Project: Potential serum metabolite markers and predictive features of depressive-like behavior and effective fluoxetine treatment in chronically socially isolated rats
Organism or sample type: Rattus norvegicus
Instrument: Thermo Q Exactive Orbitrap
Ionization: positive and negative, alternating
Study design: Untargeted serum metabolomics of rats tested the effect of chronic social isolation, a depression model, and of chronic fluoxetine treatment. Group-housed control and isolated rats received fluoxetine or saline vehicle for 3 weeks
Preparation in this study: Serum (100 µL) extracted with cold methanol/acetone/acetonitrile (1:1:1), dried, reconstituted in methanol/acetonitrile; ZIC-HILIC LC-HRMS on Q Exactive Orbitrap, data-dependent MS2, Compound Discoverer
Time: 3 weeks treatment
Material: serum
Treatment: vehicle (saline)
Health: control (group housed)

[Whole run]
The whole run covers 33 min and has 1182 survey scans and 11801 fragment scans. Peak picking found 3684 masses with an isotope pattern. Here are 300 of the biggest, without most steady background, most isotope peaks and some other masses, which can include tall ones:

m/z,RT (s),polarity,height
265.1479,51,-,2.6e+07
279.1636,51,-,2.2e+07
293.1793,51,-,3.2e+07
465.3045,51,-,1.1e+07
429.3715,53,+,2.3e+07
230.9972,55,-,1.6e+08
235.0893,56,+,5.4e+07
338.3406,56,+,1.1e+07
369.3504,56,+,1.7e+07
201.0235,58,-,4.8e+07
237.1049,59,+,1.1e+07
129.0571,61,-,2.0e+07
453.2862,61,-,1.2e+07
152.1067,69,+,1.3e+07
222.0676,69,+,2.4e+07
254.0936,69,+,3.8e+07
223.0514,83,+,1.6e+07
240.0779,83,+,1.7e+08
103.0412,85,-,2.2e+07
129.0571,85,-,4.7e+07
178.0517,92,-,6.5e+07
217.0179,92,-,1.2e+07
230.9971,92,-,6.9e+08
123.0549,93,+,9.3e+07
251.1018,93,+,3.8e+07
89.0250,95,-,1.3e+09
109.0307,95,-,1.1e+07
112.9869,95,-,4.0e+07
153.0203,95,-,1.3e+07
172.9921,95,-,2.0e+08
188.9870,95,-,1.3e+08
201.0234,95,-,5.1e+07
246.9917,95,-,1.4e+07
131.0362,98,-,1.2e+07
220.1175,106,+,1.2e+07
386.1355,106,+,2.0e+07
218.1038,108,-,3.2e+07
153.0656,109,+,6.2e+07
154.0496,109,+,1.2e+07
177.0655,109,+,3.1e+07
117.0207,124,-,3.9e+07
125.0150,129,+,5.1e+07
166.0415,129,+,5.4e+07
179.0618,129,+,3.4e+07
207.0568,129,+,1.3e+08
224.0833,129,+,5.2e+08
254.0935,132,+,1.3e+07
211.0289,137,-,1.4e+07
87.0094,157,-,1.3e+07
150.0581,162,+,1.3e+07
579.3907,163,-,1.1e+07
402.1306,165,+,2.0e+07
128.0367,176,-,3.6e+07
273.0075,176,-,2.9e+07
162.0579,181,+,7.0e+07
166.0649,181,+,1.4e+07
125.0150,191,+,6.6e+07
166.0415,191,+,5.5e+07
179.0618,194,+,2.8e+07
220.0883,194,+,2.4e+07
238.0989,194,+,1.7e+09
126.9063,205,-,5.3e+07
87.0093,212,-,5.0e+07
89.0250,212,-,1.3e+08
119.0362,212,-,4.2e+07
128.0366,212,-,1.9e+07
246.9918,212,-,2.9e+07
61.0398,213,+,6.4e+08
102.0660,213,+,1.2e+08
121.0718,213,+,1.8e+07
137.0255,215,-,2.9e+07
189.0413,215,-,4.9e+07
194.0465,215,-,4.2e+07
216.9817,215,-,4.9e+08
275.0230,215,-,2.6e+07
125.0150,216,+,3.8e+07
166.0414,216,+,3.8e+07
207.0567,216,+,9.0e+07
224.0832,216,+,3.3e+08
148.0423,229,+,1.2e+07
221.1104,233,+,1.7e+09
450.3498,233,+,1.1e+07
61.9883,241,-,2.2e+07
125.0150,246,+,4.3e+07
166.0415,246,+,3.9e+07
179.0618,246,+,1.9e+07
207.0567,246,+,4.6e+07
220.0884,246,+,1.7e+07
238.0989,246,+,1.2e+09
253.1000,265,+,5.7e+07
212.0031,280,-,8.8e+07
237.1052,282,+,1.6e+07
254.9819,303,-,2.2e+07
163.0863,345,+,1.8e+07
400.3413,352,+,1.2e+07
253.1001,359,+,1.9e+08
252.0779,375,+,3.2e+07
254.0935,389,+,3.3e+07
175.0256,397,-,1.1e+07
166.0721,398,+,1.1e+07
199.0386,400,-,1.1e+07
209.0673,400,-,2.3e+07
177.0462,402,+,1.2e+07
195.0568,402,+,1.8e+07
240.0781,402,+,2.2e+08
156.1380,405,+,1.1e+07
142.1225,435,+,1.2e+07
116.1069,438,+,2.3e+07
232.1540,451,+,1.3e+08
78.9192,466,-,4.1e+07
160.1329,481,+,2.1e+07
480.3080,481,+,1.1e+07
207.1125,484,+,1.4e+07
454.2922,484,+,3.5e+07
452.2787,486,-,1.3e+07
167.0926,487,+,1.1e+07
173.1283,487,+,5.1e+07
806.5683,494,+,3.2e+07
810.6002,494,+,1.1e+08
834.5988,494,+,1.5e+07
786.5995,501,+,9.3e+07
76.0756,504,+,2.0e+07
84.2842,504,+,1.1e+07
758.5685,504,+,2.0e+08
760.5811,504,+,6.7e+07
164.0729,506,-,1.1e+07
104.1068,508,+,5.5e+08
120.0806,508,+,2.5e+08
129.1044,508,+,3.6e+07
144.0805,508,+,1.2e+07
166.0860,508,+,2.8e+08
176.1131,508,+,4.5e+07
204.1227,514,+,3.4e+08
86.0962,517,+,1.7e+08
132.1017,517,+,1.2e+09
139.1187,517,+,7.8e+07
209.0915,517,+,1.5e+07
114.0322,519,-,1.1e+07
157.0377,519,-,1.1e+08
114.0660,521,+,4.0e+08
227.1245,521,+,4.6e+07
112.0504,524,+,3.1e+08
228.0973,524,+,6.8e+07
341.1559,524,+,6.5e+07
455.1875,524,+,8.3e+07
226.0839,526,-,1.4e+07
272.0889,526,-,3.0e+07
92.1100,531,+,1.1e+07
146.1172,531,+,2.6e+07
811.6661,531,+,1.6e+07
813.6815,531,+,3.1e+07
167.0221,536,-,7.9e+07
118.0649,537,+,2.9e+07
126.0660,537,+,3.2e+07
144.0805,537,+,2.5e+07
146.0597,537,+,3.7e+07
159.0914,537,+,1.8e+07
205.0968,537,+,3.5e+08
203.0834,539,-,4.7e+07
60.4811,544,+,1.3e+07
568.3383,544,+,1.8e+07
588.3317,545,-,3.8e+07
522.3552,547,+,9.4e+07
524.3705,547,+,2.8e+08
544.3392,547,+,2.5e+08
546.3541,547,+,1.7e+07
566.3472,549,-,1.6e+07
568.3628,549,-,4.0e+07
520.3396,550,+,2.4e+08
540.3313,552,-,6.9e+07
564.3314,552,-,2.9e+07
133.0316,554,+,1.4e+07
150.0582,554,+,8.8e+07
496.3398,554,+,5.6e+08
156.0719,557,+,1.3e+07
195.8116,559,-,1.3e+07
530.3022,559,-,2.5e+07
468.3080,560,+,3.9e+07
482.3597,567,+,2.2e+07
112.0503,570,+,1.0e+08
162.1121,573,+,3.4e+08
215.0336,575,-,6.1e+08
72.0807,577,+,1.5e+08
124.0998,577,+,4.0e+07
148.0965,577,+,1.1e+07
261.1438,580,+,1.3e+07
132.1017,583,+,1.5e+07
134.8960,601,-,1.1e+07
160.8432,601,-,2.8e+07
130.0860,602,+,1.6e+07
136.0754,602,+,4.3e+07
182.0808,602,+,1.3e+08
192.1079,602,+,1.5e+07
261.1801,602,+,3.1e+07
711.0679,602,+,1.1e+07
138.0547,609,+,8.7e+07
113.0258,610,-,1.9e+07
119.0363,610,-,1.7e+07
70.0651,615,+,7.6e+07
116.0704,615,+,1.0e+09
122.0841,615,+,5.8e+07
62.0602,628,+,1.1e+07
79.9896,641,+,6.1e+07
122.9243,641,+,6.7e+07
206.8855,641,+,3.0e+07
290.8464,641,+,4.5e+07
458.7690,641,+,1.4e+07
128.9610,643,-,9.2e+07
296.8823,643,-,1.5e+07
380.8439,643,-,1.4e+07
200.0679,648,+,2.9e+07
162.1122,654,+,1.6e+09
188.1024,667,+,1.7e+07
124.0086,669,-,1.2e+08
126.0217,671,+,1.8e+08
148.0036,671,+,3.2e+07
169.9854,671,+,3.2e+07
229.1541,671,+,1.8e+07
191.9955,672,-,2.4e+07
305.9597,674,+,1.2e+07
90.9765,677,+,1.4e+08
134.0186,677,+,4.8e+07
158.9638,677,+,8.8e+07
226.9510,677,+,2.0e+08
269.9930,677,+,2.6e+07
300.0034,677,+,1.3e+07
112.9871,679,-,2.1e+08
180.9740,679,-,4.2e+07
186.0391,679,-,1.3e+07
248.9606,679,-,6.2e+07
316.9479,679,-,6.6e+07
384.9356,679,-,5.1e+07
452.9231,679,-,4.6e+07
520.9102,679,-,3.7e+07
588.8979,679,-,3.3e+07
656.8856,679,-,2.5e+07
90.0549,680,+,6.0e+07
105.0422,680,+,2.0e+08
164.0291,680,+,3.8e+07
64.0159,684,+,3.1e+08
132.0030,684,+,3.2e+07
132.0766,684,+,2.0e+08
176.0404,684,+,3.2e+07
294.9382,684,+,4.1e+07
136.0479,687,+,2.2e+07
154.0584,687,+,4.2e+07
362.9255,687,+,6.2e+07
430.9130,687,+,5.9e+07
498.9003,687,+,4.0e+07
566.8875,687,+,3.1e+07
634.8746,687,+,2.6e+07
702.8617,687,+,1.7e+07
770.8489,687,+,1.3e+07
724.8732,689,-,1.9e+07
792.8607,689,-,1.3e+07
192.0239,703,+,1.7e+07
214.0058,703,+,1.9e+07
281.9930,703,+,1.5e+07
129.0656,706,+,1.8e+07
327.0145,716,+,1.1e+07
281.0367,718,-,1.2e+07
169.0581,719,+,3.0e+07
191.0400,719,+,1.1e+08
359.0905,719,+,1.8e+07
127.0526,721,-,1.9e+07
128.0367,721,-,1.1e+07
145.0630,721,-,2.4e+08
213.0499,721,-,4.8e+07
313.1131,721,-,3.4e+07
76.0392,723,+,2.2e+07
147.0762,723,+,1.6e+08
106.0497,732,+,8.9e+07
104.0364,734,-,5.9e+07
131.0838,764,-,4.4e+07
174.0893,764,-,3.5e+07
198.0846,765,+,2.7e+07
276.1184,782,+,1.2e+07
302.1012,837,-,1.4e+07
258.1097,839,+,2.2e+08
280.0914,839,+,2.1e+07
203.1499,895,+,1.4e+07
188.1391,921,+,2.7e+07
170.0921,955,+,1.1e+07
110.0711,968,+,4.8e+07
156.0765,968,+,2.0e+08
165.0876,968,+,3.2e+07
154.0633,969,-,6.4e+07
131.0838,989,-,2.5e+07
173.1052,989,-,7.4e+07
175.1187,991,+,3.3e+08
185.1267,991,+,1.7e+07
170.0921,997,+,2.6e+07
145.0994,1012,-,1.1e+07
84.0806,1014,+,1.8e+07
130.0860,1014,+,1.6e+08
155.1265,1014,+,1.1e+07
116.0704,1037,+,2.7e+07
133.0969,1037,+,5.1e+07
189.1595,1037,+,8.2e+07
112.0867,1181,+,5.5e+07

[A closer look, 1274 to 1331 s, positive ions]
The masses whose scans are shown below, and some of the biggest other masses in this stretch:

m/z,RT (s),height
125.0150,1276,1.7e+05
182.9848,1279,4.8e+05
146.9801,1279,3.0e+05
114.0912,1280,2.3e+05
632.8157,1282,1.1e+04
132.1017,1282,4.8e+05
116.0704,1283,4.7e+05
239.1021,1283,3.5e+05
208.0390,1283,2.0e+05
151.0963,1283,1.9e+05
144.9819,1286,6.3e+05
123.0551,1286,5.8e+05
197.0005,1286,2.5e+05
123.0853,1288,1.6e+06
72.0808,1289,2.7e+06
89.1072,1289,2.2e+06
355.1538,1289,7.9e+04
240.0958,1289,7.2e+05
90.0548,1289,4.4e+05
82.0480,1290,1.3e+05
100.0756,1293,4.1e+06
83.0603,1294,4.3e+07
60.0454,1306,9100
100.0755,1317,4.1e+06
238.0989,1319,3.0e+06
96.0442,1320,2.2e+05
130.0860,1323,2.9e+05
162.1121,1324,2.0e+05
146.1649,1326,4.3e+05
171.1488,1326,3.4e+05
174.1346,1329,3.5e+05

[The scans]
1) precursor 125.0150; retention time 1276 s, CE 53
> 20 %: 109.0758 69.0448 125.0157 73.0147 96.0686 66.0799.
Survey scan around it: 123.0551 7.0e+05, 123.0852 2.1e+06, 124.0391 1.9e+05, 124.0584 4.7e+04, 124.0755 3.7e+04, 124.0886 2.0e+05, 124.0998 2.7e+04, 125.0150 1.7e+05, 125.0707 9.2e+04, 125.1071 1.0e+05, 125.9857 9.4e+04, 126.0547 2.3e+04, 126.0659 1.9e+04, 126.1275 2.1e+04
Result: The ion is C7H6Cl+. A better scan would help confirm this. The spectrum may be mixed.

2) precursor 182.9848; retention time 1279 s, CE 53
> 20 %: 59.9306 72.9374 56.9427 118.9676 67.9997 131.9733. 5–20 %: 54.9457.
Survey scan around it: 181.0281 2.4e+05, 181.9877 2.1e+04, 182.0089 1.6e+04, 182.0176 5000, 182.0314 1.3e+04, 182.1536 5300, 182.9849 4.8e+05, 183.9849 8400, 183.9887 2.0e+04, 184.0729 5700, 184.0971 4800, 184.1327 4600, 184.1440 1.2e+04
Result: Likely inorganic or metal-containing ion.

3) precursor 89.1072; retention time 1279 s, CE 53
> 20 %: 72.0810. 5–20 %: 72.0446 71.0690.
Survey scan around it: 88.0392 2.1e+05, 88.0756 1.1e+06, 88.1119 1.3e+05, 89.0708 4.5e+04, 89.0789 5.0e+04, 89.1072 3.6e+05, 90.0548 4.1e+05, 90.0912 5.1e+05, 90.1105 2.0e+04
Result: [M+H]+ of C4H12N2: Putrescine, NCCCCN.
Chance of each structure for C4H12N2 [M+H]+:
- 0.91 Putrescine, NCCCCN
- 0.09 other
Assigned peaks:
- 72.0810 = C4H10N+ (loss of NH3)

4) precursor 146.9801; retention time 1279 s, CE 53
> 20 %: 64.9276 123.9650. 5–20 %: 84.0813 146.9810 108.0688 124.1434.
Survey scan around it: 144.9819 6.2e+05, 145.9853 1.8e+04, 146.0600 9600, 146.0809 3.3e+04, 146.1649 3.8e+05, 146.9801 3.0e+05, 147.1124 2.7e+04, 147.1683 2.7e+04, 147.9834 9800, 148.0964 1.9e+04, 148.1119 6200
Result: Likely inorganic or metal-containing ion.

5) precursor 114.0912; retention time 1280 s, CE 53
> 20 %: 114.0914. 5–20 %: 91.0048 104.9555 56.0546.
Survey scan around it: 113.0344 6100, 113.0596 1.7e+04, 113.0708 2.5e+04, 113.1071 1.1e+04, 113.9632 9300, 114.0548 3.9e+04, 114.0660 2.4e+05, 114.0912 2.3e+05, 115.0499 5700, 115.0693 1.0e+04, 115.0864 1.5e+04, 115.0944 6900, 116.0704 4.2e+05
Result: The ion is C6H12NO+. The spectrum may be mixed.

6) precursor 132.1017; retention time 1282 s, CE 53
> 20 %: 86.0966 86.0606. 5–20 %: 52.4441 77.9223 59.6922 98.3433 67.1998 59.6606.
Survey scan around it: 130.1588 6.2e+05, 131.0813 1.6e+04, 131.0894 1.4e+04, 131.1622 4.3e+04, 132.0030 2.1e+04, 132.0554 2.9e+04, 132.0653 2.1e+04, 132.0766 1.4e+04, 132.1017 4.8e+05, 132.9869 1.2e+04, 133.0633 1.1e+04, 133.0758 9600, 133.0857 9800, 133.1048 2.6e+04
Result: C6H14NO2+; most likely C6H13NO2 as [M+H]+. No structure assigned.
Chance of each structure for C6H13NO2 [M+H]+:
- 0.27 Leucine, CC(C)CC(N)C(=O)O
- 0.05 Isoleucine, CCC(C)C(N)C(=O)O
- 0.03 1-aminooxy-3-methylpentan-2-one, CCC(C)C(=O)CON
- 0.65 other
Assigned peaks:
- 86.0606 = C4H8NO+ (loss of C2H6O)
- 86.0966 = C5H12N+ (loss of CH2O2)

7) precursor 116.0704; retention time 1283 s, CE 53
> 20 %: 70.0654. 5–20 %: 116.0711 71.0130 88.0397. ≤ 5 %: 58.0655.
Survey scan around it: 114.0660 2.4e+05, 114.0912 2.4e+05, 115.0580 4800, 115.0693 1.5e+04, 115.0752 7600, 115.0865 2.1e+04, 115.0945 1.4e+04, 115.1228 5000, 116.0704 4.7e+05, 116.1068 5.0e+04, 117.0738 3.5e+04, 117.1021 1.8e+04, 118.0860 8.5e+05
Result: Tentatively Proline, O=C(O)C1CCCN1 (C5H9NO2, [M+H]+). Likely class: Carboxylic acids and derivatives.
Chance of each structure for C5H9NO2 [M+H]+:
- 0.59 Proline, O=C(O)C1CCCN1
- 0.41 other
Assigned peaks:
- 70.0654 = C4H8N+ (loss of CH2O2)
- 71.0130 = C3H3O2+ (loss of C2H7N)
- 88.0397 = C3H6NO2+ (loss of C2H4)
- 116.0711 = precursor

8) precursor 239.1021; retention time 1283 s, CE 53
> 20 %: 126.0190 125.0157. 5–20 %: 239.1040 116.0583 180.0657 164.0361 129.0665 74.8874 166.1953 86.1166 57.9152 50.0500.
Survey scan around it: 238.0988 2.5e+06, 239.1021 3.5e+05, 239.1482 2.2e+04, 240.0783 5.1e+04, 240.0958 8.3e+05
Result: The ion is C13H17ClNO+. The selected precursor is its M+1 isotope peak.

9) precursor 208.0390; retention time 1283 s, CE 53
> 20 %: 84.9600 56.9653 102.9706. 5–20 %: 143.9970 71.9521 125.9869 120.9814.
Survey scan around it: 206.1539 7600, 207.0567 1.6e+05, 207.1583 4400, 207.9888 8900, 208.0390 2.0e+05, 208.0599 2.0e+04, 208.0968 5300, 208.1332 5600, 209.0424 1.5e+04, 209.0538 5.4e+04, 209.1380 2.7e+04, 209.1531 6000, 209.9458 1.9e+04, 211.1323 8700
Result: Likely inorganic or metal-containing ion.

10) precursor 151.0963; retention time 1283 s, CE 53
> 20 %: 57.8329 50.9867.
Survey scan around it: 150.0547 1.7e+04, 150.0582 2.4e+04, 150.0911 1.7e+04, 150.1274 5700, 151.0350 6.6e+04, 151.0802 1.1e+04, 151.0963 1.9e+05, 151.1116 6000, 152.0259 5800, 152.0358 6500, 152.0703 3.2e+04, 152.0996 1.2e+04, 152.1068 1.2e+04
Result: Best ion formula, uncertain: C6H15O4+. A better scan would help confirm this. Some main peaks are unassigned, so the spectrum may be mixed.

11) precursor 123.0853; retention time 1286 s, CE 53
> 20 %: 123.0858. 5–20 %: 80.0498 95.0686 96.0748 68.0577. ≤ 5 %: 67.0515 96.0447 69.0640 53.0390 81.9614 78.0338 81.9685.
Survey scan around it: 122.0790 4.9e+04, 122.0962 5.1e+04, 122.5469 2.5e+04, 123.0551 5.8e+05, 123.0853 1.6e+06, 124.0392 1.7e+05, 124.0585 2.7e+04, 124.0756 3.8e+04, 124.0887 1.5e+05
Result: Mass differences fit HCN to 96.0748. No formula scored well. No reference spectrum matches.

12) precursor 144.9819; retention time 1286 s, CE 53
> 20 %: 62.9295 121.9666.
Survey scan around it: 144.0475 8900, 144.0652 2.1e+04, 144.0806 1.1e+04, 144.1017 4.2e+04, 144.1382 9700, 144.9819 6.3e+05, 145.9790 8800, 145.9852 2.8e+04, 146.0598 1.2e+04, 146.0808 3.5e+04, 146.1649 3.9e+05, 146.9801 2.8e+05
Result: Likely inorganic or metal-containing ion.

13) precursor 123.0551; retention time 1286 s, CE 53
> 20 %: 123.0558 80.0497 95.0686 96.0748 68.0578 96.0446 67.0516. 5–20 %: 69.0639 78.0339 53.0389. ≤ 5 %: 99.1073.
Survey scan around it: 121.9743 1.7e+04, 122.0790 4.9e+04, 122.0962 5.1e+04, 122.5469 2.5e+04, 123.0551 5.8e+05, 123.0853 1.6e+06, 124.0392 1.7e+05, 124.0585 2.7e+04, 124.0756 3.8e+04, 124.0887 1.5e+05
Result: [M+H]+ of C6H6N2O: Nicotinamide, NC(=O)c1cccnc1. The spectrum may be mixed.

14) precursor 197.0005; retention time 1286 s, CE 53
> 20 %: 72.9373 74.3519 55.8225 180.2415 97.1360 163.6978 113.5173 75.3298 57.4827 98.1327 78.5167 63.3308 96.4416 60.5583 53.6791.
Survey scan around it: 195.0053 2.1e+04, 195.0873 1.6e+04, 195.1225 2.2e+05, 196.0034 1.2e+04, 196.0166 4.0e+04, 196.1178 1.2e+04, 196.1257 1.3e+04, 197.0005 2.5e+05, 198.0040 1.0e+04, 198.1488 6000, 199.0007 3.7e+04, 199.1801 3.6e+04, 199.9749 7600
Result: Likely inorganic or metal-containing ion. A better scan would help confirm this.

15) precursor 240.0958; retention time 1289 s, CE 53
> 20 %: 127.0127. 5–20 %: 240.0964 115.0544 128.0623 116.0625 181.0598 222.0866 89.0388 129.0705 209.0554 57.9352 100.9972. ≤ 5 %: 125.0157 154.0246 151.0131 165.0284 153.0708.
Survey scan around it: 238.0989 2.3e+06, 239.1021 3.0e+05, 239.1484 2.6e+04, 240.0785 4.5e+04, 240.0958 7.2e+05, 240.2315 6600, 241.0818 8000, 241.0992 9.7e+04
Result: The ion is C13H17ClNO+. The selected precursor is its M+2 isotope peak.

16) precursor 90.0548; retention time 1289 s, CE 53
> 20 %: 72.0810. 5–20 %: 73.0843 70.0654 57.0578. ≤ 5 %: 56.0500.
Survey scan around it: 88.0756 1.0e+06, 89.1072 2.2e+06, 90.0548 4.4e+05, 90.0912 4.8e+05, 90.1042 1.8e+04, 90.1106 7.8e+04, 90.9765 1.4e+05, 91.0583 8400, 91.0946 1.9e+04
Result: The ion is C3H8NO2+. Some main peaks are unassigned, so the spectrum may be mixed. The spectrum may be mixed.

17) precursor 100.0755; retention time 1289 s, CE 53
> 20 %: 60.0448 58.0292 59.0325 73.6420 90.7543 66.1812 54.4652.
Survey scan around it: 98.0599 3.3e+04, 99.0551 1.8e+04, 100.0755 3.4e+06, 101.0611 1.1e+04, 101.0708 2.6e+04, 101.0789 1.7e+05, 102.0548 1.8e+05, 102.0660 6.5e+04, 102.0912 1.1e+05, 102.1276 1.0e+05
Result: The ion is C5H10NO+.
Assigned peaks:
- 58.0292 = C2H4NO+ (loss of C3H6)
- 60.0448 = C2H6NO+ (loss of C3H4)

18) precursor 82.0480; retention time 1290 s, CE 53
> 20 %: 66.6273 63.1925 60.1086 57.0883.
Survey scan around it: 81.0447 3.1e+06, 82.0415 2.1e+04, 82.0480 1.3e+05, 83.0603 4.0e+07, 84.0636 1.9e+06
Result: The ion is C4H5N2+. The selected precursor is its M+1 isotope peak.

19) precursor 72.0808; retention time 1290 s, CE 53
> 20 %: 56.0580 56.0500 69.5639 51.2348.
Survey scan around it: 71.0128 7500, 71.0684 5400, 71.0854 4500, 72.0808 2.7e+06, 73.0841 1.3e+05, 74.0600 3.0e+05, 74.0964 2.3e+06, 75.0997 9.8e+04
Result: Appears at about the same time as scan 3, and the two masses fit one molecule, C4H12N2, as [M+H]+ there and [M+H-NH3]+ here. So this ion is probably C4H10N+.

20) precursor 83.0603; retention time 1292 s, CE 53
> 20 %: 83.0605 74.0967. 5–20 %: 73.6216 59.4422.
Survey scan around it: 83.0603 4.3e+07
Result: The ion is C4H7N2+. A better scan would help confirm this.

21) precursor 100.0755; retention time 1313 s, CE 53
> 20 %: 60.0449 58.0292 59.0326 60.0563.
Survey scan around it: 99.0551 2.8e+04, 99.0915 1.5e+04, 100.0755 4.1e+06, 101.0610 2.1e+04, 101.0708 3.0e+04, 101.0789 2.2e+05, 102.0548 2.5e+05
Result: The ion is C5H10NO+.
Assigned peaks:
- 58.0292 = C2H4NO+ (loss of C3H6)
- 60.0449 = C2H6NO+ (loss of C3H4)

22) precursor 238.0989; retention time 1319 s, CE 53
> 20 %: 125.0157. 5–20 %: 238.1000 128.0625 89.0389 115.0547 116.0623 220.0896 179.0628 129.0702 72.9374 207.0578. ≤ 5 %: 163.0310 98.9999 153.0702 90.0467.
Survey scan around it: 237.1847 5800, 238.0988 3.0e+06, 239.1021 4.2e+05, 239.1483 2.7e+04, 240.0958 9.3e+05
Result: Tentative: Ketamine (C13H16ClNO, [M+H]+), CNC1(c2ccccc2Cl)CCCCC1=O, or a close isomer.
Assigned peaks:
- 89.0389 = C7H5+
- 98.9999 = C5H4Cl+
- 115.0547 = C9H7+
- 125.0157 = C7H6Cl+
- 128.0625 = C10H8+•
- 129.0702 = C10H9+
- 163.0310 = C10H8Cl+ (loss of C3H9NO)
- 238.1000 = precursor

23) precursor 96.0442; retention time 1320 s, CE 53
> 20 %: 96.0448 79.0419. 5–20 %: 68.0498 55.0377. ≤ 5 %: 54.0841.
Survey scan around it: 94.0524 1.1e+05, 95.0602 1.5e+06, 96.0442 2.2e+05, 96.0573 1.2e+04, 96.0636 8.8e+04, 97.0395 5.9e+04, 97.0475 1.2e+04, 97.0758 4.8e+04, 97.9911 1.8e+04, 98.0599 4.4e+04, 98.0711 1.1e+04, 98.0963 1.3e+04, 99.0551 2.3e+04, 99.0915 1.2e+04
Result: The ion is C5H6NO+. Possibly formed in the source.
Assigned peaks:
- 68.0498 = C4H6N+ (loss of CO)
- 79.0419 = C5H5N+•
- 96.0448 = precursor

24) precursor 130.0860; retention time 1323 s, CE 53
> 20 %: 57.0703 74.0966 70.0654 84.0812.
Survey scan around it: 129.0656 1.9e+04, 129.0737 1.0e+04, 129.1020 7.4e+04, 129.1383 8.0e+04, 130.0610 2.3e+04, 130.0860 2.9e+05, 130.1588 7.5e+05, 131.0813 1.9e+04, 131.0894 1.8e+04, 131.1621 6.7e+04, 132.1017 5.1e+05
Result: The ion is C6H12NO2+.
Chance of each structure for C6H11NO2 [M+H]+:
- 0.34 Pipecolic acid, O=C(O)C1CCCCN1
- 0.66 other
Assigned peaks:
- 57.0703 = C4H9+ (loss of C2H3NO2)
- 70.0654 = C4H8N+ (loss of C2H4O2)
- 74.0966 = C4H12N+ (loss of C2O2)
- 84.0812 = C5H10N+ (loss of CH2O2)

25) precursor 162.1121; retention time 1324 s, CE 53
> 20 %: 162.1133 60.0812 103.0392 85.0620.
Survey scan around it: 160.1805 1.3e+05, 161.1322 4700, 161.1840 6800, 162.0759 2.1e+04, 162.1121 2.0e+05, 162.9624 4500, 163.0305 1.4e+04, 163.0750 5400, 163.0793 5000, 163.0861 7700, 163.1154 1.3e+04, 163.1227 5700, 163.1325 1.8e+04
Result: The ion is C7H16NO3+.
Assigned peaks:
- 60.0812 = C3H10N+
- 103.0392 = C4H7O3+ (loss of C3H9N)
- 162.1133 = precursor

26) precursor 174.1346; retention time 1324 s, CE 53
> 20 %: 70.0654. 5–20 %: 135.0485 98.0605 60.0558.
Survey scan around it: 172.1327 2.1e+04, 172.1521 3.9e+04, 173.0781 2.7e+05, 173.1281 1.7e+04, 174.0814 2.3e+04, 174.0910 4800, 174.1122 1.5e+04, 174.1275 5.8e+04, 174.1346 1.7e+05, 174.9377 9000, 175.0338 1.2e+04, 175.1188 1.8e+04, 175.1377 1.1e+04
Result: C6H16N5O+; most likely C6H15N5O as [M+H]+. No structure assigned.
Chance of each structure for C6H15N5O [M+H]+:
- 0.25 2-amino-5-carbamimidamidopentanimidic acid, N=C(N)NCCCC(N)C(N)=O
- 0.75 other
Assigned peaks:
- 70.0654 = C4H8N+

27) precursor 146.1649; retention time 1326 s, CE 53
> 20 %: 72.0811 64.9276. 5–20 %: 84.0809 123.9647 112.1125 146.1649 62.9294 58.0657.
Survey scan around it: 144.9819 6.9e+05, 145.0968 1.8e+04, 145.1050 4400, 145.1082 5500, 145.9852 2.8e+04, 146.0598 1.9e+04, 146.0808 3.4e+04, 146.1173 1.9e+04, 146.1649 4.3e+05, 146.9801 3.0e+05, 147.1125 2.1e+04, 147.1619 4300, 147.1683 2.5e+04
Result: Putatively spermidine (C7H19N3, [M+H]+): NCCCNCCCCN.
Assigned peaks:
- 58.0657 = C3H8N+ (loss of C4H12N2)
- 72.0811 = C4H10N+ (piece *CCCCN)
- 146.1649 = precursor

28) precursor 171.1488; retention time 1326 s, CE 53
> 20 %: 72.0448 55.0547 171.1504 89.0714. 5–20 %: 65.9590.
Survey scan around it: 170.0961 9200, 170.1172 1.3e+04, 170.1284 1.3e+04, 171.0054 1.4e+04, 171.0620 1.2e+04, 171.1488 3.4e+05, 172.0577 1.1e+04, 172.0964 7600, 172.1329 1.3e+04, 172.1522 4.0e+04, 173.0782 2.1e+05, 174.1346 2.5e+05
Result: C9H19N2O+; most likely C9H18N2O as [M+H]+. No structure assigned.
Chance of each structure for C9H18N2O [M+H]+:
- 0.33 3-Cyclohexyl-1,1-dimethylurea, CN(C)C(=O)NC1CCCCC1
- 0.05 N,N,4,4,6-pentamethyl-5,6-dihydro-1,3-oxazin-2-amine, CC1CC(C)(C)N=C(N(C)C)O1
- 0.62 other
Assigned peaks:
- 55.0547 = C4H7+
- 72.0448 = C3H6NO+ (loss of C6H13N)
- 89.0714 = C3H9N2O+ (loss of C6H10)
- 171.1504 = precursor

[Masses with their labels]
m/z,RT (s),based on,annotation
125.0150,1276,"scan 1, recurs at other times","probably C7H6Cl+ (the spectrum may be mixed) (perhaps background, or a peak's tail)"
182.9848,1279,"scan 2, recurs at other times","probably an inorganic or metal-containing ion (perhaps background, or a peak's tail)"
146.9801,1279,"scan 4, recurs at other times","probably an inorganic or metal-containing ion (perhaps background, or a peak's tail)"
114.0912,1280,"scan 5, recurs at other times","probably C6H12NO+ (the spectrum may be mixed) (perhaps background, or a peak's tail)"
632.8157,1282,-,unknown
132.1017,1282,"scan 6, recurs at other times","probably C6H13NO2 [M+H]+ (perhaps background, or a peak's tail)"
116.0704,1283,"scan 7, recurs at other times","tentatively Proline, C5H9NO2 [M+H]+ (perhaps background, or a peak's tail)"
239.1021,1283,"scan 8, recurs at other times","perhaps an isotope peak of C13H17ClNO+ (perhaps background, or a peak's tail)"
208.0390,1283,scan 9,probably an inorganic or metal-containing ion
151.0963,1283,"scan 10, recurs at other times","tentatively C6H15O4+ (the spectrum may be mixed) (perhaps background, or a peak's tail)"
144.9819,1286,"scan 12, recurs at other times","probably an inorganic or metal-containing ion (perhaps background, or a peak's tail)"
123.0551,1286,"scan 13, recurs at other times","likely Nicotinamide, C6H6N2O [M+H]+ (the spectrum may be mixed) (perhaps background, or a peak's tail)"
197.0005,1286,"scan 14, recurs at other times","probably an inorganic or metal-containing ion (perhaps background, or a peak's tail)"
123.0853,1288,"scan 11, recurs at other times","unknown (perhaps background, or a peak's tail)"
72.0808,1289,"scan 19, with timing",probably [M+H-NH3]+ of the molecule that gives 89.1072 (Putrescine)
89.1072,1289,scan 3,"Putrescine, C4H12N2 [M+H]+"
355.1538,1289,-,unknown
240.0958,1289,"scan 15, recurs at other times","perhaps an isotope peak of C13H17ClNO+ (perhaps background, or a peak's tail)"
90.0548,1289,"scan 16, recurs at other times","probably C3H8NO2+ (the spectrum may be mixed) (perhaps background, or a peak's tail)"
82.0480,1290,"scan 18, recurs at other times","perhaps an isotope peak of C4H5N2+ (perhaps background, or a peak's tail)"
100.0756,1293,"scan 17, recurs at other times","C5H10NO+ (perhaps background, or a peak's tail)"
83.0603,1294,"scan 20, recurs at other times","probably C4H7N2+ (perhaps background, or a peak's tail)"
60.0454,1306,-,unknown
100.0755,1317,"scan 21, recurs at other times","C5H10NO+ (perhaps background, or a peak's tail)"
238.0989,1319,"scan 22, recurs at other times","tentatively Ketamine or an isomer, C13H16ClNO [M+H]+ (perhaps background, or a peak's tail)"
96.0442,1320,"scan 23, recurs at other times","C5H6NO+ (perhaps background, or a peak's tail)"
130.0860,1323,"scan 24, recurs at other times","C6H12NO2+ (perhaps background, or a peak's tail)"
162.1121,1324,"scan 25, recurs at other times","C7H16NO3+ (perhaps background, or a peak's tail)"
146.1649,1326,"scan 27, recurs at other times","putatively spermidine, C7H19N3 [M+H]+ (perhaps background, or a peak's tail)"
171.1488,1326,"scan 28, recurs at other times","probably C9H18N2O [M+H]+ (perhaps background, or a peak's tail)"
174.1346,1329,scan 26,probably C6H15N5O [M+H]+

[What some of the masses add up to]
- At 1289 s, 2 masses probably come from one molecule, Putrescine (C4H12N2): 89.1072 [M+H]+ and 72.0808 [M+H-NH3]+.